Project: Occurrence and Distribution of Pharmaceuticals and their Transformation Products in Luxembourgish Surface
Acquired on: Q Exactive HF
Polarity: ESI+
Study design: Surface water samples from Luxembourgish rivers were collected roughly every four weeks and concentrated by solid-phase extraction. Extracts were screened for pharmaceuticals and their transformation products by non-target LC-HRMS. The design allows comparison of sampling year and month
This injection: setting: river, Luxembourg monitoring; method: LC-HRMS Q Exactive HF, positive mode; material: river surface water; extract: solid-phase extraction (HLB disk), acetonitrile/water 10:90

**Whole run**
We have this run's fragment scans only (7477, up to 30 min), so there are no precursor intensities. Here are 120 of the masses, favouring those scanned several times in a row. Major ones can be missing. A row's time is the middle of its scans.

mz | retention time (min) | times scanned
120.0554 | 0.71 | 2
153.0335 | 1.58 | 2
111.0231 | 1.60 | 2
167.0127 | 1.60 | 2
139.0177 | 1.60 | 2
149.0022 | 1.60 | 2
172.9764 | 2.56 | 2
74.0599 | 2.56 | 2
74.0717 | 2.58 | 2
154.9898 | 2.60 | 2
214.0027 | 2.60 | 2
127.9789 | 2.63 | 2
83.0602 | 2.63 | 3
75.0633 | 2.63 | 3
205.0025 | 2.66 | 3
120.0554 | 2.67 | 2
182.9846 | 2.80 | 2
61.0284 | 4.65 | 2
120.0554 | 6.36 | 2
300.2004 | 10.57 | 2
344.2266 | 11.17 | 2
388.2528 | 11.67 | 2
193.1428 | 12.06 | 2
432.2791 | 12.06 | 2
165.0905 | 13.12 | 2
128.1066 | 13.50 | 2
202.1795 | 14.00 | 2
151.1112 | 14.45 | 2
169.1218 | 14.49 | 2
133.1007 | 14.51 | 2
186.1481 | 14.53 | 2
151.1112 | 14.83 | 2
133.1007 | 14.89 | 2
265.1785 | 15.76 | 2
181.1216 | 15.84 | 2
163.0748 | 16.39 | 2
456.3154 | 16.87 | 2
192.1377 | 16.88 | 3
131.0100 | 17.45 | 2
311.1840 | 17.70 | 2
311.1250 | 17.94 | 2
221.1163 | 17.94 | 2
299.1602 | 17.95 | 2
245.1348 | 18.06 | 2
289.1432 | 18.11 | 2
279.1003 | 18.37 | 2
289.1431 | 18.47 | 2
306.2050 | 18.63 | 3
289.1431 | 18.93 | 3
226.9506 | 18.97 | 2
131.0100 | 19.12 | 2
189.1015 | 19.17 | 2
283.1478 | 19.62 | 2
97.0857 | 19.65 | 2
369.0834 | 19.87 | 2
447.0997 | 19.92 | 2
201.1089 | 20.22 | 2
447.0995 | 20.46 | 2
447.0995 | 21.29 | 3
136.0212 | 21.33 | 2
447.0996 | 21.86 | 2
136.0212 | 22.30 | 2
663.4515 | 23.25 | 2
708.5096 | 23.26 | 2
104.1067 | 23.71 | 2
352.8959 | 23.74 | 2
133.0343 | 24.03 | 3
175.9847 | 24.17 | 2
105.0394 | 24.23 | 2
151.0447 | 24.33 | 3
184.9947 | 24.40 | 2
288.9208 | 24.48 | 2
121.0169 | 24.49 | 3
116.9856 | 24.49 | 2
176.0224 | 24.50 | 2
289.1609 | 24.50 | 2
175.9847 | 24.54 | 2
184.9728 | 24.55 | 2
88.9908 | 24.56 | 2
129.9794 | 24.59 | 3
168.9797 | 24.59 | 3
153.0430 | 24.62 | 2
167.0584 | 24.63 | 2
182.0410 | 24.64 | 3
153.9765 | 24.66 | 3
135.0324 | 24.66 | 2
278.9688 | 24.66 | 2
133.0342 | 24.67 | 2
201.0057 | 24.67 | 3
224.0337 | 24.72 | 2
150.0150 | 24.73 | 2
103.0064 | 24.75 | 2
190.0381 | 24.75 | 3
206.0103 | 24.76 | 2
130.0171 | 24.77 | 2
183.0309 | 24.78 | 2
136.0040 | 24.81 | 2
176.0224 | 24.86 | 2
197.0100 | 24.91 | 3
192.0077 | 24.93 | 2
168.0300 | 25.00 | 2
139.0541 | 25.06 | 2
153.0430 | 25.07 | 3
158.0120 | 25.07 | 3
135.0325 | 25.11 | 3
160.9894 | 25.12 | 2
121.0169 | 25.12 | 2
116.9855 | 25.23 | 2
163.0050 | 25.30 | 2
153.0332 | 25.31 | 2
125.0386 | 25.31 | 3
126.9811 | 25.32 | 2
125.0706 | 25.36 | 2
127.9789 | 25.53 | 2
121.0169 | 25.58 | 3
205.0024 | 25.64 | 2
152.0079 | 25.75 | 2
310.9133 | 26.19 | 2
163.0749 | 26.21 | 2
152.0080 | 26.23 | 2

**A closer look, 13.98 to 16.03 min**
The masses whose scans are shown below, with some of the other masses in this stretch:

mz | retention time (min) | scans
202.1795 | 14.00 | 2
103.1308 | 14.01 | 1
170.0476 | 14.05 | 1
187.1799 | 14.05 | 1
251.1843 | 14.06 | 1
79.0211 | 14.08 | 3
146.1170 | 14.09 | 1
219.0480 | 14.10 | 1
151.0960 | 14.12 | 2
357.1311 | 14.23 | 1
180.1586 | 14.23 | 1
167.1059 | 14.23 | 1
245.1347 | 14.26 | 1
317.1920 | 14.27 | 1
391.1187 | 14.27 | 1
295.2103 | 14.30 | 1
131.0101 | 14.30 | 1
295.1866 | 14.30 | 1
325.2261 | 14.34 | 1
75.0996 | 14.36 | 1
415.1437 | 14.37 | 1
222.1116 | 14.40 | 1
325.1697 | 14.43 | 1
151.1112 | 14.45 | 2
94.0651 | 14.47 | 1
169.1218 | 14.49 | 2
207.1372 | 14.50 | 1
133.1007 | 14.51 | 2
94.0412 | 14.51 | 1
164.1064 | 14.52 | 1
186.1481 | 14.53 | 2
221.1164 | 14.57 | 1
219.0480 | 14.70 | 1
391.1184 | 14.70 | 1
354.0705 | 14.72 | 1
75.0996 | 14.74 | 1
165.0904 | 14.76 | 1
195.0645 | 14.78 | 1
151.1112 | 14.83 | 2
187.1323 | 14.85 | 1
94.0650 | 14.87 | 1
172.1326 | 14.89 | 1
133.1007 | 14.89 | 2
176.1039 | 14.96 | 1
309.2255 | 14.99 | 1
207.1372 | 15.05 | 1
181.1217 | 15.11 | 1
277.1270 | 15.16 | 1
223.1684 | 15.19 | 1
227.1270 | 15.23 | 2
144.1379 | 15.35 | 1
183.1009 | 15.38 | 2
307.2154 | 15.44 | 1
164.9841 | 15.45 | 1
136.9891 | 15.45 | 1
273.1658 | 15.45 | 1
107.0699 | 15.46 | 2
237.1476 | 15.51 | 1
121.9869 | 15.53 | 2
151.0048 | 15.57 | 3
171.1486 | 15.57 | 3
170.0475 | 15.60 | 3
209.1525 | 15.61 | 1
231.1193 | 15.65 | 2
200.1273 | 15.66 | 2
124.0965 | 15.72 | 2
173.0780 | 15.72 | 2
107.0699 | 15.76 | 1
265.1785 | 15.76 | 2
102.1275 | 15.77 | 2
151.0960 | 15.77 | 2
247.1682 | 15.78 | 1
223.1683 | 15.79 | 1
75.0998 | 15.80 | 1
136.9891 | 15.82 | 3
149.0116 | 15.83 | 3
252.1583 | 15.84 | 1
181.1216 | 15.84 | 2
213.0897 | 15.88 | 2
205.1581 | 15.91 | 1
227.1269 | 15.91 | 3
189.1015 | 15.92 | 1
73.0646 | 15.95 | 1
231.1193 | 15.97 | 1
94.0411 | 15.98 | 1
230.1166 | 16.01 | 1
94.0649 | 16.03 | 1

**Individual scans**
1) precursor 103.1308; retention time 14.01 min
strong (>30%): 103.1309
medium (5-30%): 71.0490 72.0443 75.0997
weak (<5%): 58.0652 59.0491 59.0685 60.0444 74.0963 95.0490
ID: The ion is C6H16N+. The selected precursor is its M+1 isotope peak.

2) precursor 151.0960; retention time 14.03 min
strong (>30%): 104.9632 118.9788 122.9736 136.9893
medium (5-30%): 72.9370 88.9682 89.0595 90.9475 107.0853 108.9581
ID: Likely formula C6H14O4 ([M+H]+, ion C6H15O4+). Some main peaks are unassigned, so the spectrum may be mixed.

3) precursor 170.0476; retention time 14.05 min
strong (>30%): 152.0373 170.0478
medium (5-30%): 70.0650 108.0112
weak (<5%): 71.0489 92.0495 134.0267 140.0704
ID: [M+H]+ of C4H11NO4S; best candidate, uncertain: 2-(2-hydroxyethylamino)ethanesulfonic acid, O=S(=O)(O)CCNCCO. Estimated probability 0.57. Class: Organic sulfonic acids and derivatives.
Chance of each structure for C4H11NO4S [M+H]+: 2-(2-hydroxyethylamino)ethanesulfonic acid, O=S(=O)(O)CCNCCO (0.57); not listed (0.43)
Peak assignments: 70.0650: C4H8N+; 108.0112: C2H6NO2S+; 134.0267: C4H8NO2S+; 152.0373: C4H10NO3S+; 170.0478: precursor

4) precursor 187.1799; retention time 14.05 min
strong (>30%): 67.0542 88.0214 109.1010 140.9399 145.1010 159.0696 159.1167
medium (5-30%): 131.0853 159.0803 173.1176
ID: No formula scored well. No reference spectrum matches.

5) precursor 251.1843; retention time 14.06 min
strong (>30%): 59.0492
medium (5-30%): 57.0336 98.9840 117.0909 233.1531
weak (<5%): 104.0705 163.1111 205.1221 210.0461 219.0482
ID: [M+H]+ of C12H26O5; best candidate, uncertain: Tetrapropylene glycol, CC(O)COC(C)COC(C)COC(C)CO. Estimated probability 0.50. Class: Organooxygen compounds.
Chance of each structure for C12H26O5 [M+H]+: Tetrapropylene glycol, CC(O)COC(C)COC(C)COC(C)CO (0.50); CC(O)COCC(C)OC(C)COCC(C)O (0.07); 1-[2-[2-(2-hydroxypropoxy)propoxy]propoxy]propan-2-ol, CC(O)COCC(C)OCC(C)OCC(C)O (0.06); 3-[3-[3-(3-hydroxypropoxy)propoxy]propoxy]propan-1-ol, OCCCOCCCOCCCOCCCO (0.04); not listed (0.33)
Peak assignments: 57.0336: C3H5O+; 59.0492: C3H7O+; 117.0909: C6H13O2+

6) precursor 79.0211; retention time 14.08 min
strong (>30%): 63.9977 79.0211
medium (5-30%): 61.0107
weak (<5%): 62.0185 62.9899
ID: Dimethyl sulfoxide, C[S+](C)[O-]; C2H6OS, [M+H]+. No standard was run. Estimated probability 0.90.
Chance of each structure for C2H6OS [M+H]+: Dimethyl sulfoxide, C[S+](C)[O-] (0.90); not listed (0.10)
Peak assignments: 61.0107: C2H5S+; 79.0211: precursor

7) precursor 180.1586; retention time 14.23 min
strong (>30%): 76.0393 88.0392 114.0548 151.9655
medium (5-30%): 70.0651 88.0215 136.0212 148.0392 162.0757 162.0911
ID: No formula scored well. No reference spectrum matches.

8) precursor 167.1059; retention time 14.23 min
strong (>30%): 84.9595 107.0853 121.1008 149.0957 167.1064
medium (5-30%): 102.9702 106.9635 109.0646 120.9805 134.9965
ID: The ion is C10H15O2+. Estimated probability 1.00.
Peak assignments: 107.0853: C8H11+; 109.0646: C7H9O+; 121.1008: C9H13+; 149.0957: C10H13O+; 167.1064: precursor

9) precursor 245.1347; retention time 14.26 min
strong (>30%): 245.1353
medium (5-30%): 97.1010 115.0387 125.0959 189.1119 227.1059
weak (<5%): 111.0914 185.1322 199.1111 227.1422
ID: No formula scored well. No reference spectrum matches.

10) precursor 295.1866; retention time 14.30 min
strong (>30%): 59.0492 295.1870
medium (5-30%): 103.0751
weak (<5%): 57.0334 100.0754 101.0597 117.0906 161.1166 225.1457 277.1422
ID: By mass alone: 117.0906 C6H13O2+, 103.0751 C5H11O2+, 100.0754 C5H10NO+, 59.0492 C3H7O+. No formula scored well. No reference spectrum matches.

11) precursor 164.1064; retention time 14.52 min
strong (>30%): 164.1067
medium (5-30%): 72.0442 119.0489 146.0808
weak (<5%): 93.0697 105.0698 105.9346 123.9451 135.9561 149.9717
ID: Likely formula C10H13NO ([M+H]+, ion C10H14NO+). Estimated probability 0.95.
Peak assignments: 72.0442: C3H6NO+; 93.0697: C7H9+; 105.0698: C8H9+; 119.0489: C8H7O+; 164.1067: precursor

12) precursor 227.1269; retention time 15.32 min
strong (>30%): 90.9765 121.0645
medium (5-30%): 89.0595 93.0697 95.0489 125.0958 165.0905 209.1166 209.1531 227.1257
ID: [M+H]+ of C12H18O4; best candidate, uncertain: 2-[2-(2-phenoxyethoxy)ethoxy]ethanol, OCCOCCOCCOc1ccccc1. Estimated probability 0.57.
Chance of each structure for C12H18O4 [M+H]+: 2-[2-(2-phenoxyethoxy)ethoxy]ethanol, OCCOCCOCCOc1ccccc1 (0.57); 2-[1-(2-phenoxyethoxy)ethoxy]ethanol, CC(OCCO)OCCOc1ccccc1 (0.05); not listed (0.38)
Peak assignments: 89.0595: C4H9O2+; 93.0697: C7H9+; 95.0489: C6H7O+; 121.0645: C8H9O+; 125.0958: C8H13O+; 165.0905: C10H13O2+; 209.1166: C12H17O3+; 227.1257: precursor

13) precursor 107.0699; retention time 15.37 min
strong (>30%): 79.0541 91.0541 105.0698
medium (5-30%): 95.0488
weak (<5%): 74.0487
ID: The ion is C4H11O3+. A better scan would help confirm this.

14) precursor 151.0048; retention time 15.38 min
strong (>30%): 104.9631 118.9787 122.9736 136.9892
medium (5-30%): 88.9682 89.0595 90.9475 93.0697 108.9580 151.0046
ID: Reads as inorganic or metal-containing ion. Estimated probability 0.80.

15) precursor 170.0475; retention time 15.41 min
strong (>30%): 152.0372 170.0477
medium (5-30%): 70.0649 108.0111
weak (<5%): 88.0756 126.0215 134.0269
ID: [M+H]+ of C4H11NO4S; best candidate, uncertain: 2-(2-hydroxyethylamino)ethanesulfonic acid, O=S(=O)(O)CCNCCO. Estimated probability 0.58. Class: Organic sulfonic acids and derivatives.
Chance of each structure for C4H11NO4S [M+H]+: 2-(2-hydroxyethylamino)ethanesulfonic acid, O=S(=O)(O)CCNCCO (0.58); not listed (0.42)
Peak assignments: 70.0649: C4H8N+; 108.0111: C2H6NO2S+; 152.0372: C4H10NO3S+; 170.0477: precursor

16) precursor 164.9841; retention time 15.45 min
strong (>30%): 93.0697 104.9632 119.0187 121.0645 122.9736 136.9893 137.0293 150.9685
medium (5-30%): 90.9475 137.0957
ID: Likely iron adduct ion: FeC3H9O4+. A better scan would help confirm this. Estimated probability 0.95.

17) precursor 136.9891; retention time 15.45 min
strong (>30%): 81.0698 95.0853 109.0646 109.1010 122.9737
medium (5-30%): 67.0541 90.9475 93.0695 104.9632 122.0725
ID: Likely iron adduct ion: FeC2H9O3+. A better scan would help confirm this. Estimated probability 0.95.

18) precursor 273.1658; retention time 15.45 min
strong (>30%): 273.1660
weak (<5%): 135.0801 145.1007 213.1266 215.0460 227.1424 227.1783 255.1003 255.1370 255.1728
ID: By mass alone: 145.1007 C11H13+. No formula scored well. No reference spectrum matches.

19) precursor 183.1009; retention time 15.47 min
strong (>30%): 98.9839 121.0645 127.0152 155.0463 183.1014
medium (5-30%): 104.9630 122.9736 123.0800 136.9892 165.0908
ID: Likely formula C10H14O3 ([M+H]+, ion C10H15O3+). Some main peaks are unassigned, so the spectrum may be mixed.

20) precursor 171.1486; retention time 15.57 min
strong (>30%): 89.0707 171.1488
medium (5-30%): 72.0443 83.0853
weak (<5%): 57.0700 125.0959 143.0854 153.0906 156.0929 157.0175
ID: [M+H]+ of C9H18N2O; best candidate, uncertain: 3-Cyclohexyl-1,1-dimethylurea, CN(C)C(=O)NC1CCCCC1. Estimated probability 0.63.
Chance of each structure for C9H18N2O [M+H]+: 3-Cyclohexyl-1,1-dimethylurea, CN(C)C(=O)NC1CCCCC1 (0.63); not listed (0.37)
Peak assignments: 57.0700: C4H9+; 72.0443: C3H6NO+; 83.0853: C6H11+; 89.0707: C3H9N2O+; 125.0959: C8H13O+; 171.1488: precursor

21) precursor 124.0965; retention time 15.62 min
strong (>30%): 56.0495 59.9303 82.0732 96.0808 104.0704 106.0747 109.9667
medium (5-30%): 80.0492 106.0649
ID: Ion formula probably C4H14NO3+. This ion alone may not settle the call.

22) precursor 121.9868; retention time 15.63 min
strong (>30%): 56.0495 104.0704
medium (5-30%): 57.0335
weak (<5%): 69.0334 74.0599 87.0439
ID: No formula scored well. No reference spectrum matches.

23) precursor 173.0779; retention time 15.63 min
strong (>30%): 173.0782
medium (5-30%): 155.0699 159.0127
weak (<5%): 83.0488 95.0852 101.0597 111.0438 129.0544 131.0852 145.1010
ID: Ion formula probably C6H14NaO4+. This ion alone may not settle the call.

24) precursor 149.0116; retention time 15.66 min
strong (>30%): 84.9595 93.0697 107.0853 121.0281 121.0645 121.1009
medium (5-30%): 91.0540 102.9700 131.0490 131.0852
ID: Mass differences fit C2H6O to 102.9700. No formula scored well. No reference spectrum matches.

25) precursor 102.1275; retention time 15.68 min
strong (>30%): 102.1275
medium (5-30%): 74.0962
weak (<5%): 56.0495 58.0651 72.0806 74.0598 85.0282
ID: Likely Triethylamine, CCN(CC)CC (C6H15N, [M+H]+). Estimated probability 0.76. Class: Organonitrogen compounds.
Chance of each structure for C6H15N [M+H]+: Triethylamine, CCN(CC)CC (0.76); not listed (0.24)
Peak assignments: 58.0651: C3H8N+; 72.0806: C4H10N+; 74.0962: C4H12N+; 102.1275: precursor

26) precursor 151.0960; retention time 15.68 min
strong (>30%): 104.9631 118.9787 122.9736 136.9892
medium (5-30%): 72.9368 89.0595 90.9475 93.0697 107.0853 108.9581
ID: Likely formula C6H14O4 ([M+H]+, ion C6H15O4+). Some main peaks are unassigned, so the spectrum may be mixed.

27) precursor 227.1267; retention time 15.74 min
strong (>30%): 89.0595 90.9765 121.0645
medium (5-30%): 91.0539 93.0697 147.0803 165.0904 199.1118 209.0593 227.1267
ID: [M+H]+ of C12H18O4; best candidate, uncertain: 2-[2-(2-phenoxyethoxy)ethoxy]ethanol, OCCOCCOCCOc1ccccc1. Estimated probability 0.57.
Chance of each structure for C12H18O4 [M+H]+: 2-[2-(2-phenoxyethoxy)ethoxy]ethanol, OCCOCCOCCOc1ccccc1 (0.57); 2-[1-(2-phenoxyethoxy)ethoxy]ethanol, CC(OCCO)OCCOc1ccccc1 (0.05); not listed (0.38)
Peak assignments: 89.0595: C4H9O2+; 91.0539: C7H7+; 93.0697: C7H9+; 121.0645: C8H9O+; 147.0803: C10H11O+; 165.0904: C10H13O2+; 227.1267: precursor

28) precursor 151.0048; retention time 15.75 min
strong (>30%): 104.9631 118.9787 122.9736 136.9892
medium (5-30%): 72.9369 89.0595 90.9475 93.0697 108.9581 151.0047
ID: Reads as inorganic or metal-containing ion. Estimated probability 0.80.

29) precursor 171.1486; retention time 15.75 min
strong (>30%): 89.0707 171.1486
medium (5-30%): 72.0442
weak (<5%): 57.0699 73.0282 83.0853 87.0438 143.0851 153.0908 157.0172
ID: [M+H]+ of C9H18N2O; best candidate, uncertain: 3-Cyclohexyl-1,1-dimethylurea, CN(C)C(=O)NC1CCCCC1. Estimated probability 0.63.
Chance of each structure for C9H18N2O [M+H]+: 3-Cyclohexyl-1,1-dimethylurea, CN(C)C(=O)NC1CCCCC1 (0.63); not listed (0.37)
Peak assignments: 57.0699: C4H9+; 72.0442: C3H6NO+; 83.0853: C6H11+; 89.0707: C3H9N2O+; 171.1486: precursor

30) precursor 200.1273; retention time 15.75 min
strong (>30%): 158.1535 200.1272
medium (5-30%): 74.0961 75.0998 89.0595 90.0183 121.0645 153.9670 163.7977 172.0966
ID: Ion formula probably C10H18NO3+. A better scan would help confirm this.

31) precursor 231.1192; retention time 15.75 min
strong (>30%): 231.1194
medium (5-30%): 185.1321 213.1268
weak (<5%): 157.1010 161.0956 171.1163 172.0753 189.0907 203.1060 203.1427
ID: By mass alone: 171.1163 C13H15+, 157.1010 C12H13+. No formula scored well. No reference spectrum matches.

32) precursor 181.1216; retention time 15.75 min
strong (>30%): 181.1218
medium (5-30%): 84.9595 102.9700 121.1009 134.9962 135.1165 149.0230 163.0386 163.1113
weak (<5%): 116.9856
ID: Likely formula C11H16O2 ([M+H]+, ion C11H17O2+).

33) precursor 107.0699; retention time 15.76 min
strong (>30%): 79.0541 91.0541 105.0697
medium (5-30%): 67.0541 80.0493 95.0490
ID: Ion formula probably C4H11O3+. This spectrum alone may not be enough to confirm it.

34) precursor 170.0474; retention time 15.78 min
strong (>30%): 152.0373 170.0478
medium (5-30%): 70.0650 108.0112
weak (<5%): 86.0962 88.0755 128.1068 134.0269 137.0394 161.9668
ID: [M+H]+ of C4H11NO4S; best candidate, uncertain: 2-(2-hydroxyethylamino)ethanesulfonic acid, O=S(=O)(O)CCNCCO. Estimated probability 0.57. Class: Organic sulfonic acids and derivatives.
Chance of each structure for C4H11NO4S [M+H]+: 2-(2-hydroxyethylamino)ethanesulfonic acid, O=S(=O)(O)CCNCCO (0.57); not listed (0.43)
Peak assignments: 70.0650: C4H8N+; 88.0755: C4H10NO+; 108.0112: C2H6NO2S+; 152.0373: C4H10NO3S+; 170.0478: precursor

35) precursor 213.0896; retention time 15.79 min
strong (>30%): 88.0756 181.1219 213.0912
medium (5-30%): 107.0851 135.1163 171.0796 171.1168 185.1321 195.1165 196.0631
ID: Ion formula probably C14H13O2+. A better scan would help confirm this.

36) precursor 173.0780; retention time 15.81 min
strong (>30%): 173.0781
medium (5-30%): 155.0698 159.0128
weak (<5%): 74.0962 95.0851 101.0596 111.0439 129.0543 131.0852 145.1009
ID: By mass alone: 129.0543 C6H9O3+, 101.0596 C5H9O2+. No formula scored well. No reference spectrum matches.

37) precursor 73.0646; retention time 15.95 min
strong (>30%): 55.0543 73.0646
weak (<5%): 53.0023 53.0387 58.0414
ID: Likely formula C4H8O ([M+H]+, ion C4H9O+). Estimated probability 0.95. Class: Organooxygen compounds.
Chance of each structure for C4H8O [M+H]+: Butanone, CCC(C)=O (0.47); 2-methylpropanal, CC(C)C=O (0.11); not listed (0.42)
Peak assignments: 55.0543: C4H7+; 73.0646: precursor

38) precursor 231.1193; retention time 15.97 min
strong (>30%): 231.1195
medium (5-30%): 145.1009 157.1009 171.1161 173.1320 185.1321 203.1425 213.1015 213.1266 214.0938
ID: Mass differences fit NH3 to 214.0938. By mass alone: 173.1320 C13H17+, 171.1161 C13H15+, 157.1009 C12H13+, 145.1009 C11H13+. No formula scored well. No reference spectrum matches.

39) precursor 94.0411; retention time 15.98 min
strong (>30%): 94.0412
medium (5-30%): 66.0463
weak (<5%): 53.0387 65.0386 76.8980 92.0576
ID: Mass differences fit CO to 66.0463. By mass alone: 65.0386 C5H5+, 53.0387 C4H5+. No formula scored well. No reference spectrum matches.

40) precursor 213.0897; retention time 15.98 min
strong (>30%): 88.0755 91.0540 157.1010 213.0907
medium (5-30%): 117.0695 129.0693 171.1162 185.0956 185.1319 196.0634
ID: Likely formula C14H12O2 ([M+H]+, ion C14H13O2+). Estimated probability 0.73.
Peak assignments: 91.0540: C7H7+; 117.0695: C9H9+; 129.0693: C10H9+; 157.1010: C12H13+; 185.0956: C13H13O+; 213.0907: precursor

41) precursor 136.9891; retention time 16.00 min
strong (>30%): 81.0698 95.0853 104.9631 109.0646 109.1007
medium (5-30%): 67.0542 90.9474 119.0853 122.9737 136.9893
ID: Likely iron adduct ion: FeC2H9O3+. A better scan would help confirm this. Estimated probability 0.95.

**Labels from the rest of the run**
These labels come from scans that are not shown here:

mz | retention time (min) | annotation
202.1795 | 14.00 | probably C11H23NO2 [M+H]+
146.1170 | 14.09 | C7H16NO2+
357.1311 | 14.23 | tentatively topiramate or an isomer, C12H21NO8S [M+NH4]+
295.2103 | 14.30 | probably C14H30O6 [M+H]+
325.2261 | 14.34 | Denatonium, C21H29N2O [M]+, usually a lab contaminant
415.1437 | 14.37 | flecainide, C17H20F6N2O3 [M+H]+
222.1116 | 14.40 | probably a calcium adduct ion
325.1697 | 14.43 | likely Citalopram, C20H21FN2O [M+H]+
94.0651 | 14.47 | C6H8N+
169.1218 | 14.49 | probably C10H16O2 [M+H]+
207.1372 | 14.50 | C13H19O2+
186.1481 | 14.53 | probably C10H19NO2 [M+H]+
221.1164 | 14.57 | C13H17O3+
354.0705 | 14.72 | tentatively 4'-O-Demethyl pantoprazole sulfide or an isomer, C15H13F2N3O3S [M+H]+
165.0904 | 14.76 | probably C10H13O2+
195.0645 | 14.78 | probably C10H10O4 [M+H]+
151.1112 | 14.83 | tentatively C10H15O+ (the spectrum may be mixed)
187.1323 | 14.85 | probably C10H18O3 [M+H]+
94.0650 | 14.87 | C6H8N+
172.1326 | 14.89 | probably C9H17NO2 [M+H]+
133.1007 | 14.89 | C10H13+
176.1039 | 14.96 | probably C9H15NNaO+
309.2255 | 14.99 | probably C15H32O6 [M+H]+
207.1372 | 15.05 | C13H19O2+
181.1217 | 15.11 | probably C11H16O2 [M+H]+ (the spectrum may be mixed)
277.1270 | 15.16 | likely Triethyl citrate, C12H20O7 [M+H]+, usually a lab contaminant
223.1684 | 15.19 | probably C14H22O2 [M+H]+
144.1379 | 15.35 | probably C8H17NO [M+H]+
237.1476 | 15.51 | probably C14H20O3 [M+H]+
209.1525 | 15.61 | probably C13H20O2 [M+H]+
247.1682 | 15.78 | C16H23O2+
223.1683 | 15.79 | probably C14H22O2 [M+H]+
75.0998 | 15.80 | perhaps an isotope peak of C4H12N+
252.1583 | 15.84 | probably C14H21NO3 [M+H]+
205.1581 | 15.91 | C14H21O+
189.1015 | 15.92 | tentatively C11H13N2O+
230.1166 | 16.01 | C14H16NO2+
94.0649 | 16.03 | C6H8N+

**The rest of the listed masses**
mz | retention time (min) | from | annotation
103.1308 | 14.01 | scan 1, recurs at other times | perhaps an isotope peak of C6H16N+ (perhaps background, or a peak's tail)
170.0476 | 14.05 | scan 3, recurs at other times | tentatively 2-(2-hydroxyethylamino)ethanesulfonic acid, C4H11NO4S [M+H]+ (perhaps background, or a peak's tail)
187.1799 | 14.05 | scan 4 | unlabelled
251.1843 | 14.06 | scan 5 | tentatively Tetrapropylene glycol, C12H26O5 [M+H]+, usually a lab contaminant
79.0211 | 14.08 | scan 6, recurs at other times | Dimethyl sulfoxide, C2H6OS [M+H]+, usually a lab contaminant (perhaps background, or a peak's tail)
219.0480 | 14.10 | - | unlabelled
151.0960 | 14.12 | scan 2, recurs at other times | probably C6H14O4 [M+H]+ (the spectrum may be mixed) (perhaps background, or a peak's tail)
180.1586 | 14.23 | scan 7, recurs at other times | unlabelled (perhaps background, or a peak's tail)
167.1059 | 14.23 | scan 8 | C10H15O2+
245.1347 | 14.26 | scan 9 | unlabelled
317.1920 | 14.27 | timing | probably [M+Na]+ of the molecule that gives 295.2103 (C14H30O6)
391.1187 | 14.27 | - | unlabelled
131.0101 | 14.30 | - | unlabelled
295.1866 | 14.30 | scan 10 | unlabelled
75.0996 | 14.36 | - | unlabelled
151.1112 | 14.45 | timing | probably [M+H-H2O]+ of the molecule that gives 169.1218 (C10H16O2)
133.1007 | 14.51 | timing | probably [M+H-2H2O]+ of the molecule that gives 169.1218 (C10H16O2)
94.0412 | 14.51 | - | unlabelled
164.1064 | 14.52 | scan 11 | probably C10H13NO [M+H]+
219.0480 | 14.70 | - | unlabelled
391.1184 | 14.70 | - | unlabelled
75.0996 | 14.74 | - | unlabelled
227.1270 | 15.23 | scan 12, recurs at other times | tentatively 2-[2-(2-phenoxyethoxy)ethoxy]ethanol, C12H18O4 [M+H]+, usually a lab contaminant (perhaps background, or a peak's tail)
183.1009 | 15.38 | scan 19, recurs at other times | probably C10H14O3 [M+H]+ (the spectrum may be mixed) (perhaps background, or a peak's tail)
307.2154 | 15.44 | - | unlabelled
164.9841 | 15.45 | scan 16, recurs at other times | probably an iron adduct ion (perhaps background, or a peak's tail)
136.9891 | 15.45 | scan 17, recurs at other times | probably an iron adduct ion (perhaps background, or a peak's tail)
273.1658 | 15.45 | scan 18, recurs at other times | unlabelled (perhaps background, or a peak's tail)
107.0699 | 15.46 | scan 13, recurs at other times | probably C4H11O3+ (perhaps background, or a peak's tail)
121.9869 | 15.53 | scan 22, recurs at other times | unlabelled (perhaps background, or a peak's tail)
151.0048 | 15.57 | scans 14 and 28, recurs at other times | probably an inorganic or metal-containing ion (perhaps background, or a peak's tail)
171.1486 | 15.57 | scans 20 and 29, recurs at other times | tentatively 3-Cyclohexyl-1,1-dimethylurea, C9H18N2O [M+H]+ (perhaps background, or a peak's tail)
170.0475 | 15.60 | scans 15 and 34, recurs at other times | tentatively 2-(2-hydroxyethylamino)ethanesulfonic acid, C4H11NO4S [M+H]+ (perhaps background, or a peak's tail)
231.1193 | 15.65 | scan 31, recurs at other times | unlabelled (perhaps background, or a peak's tail)
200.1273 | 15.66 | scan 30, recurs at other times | tentatively C10H18NO3+ (perhaps background, or a peak's tail)
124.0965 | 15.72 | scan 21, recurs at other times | tentatively C4H14NO3+ (perhaps background, or a peak's tail)
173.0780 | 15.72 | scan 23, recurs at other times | tentatively C6H14NaO4+ (perhaps background, or a peak's tail)
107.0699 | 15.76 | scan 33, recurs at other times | tentatively C4H11O3+ (perhaps background, or a peak's tail)
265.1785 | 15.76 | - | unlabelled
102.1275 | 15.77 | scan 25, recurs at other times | likely Triethylamine, C6H15N [M+H]+, usually a lab contaminant (perhaps background, or a peak's tail)
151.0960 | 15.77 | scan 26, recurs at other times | probably C6H14O4 [M+H]+ (the spectrum may be mixed) (perhaps background, or a peak's tail)
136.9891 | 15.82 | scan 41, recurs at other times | probably an iron adduct ion (perhaps background, or a peak's tail)
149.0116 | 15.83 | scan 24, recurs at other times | unlabelled (perhaps background, or a peak's tail)
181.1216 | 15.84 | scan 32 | probably C11H16O2 [M+H]+
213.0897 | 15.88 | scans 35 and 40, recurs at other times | probably C14H12O2 [M+H]+ (perhaps background, or a peak's tail)
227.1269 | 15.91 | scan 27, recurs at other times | tentatively 2-[2-(2-phenoxyethoxy)ethoxy]ethanol, C12H18O4 [M+H]+, usually a lab contaminant (perhaps background, or a peak's tail)
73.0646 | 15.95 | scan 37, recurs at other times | probably C4H8O [M+H]+ (perhaps background, or a peak's tail)
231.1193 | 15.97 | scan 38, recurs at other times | unlabelled (perhaps background, or a peak's tail)
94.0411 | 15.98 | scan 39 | unlabelled

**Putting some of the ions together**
- At 14.30 min, 2 masses probably come from one molecule, C14H30O6: 295.2103 [M+H]+ and 317.1920 [M+Na]+.
- At 14.49 min, 3 masses probably come from one molecule, C10H16O2: 169.1218 [M+H]+, 151.1112 [M+H-H2O]+ and 133.1007 [M+H-2H2O]+.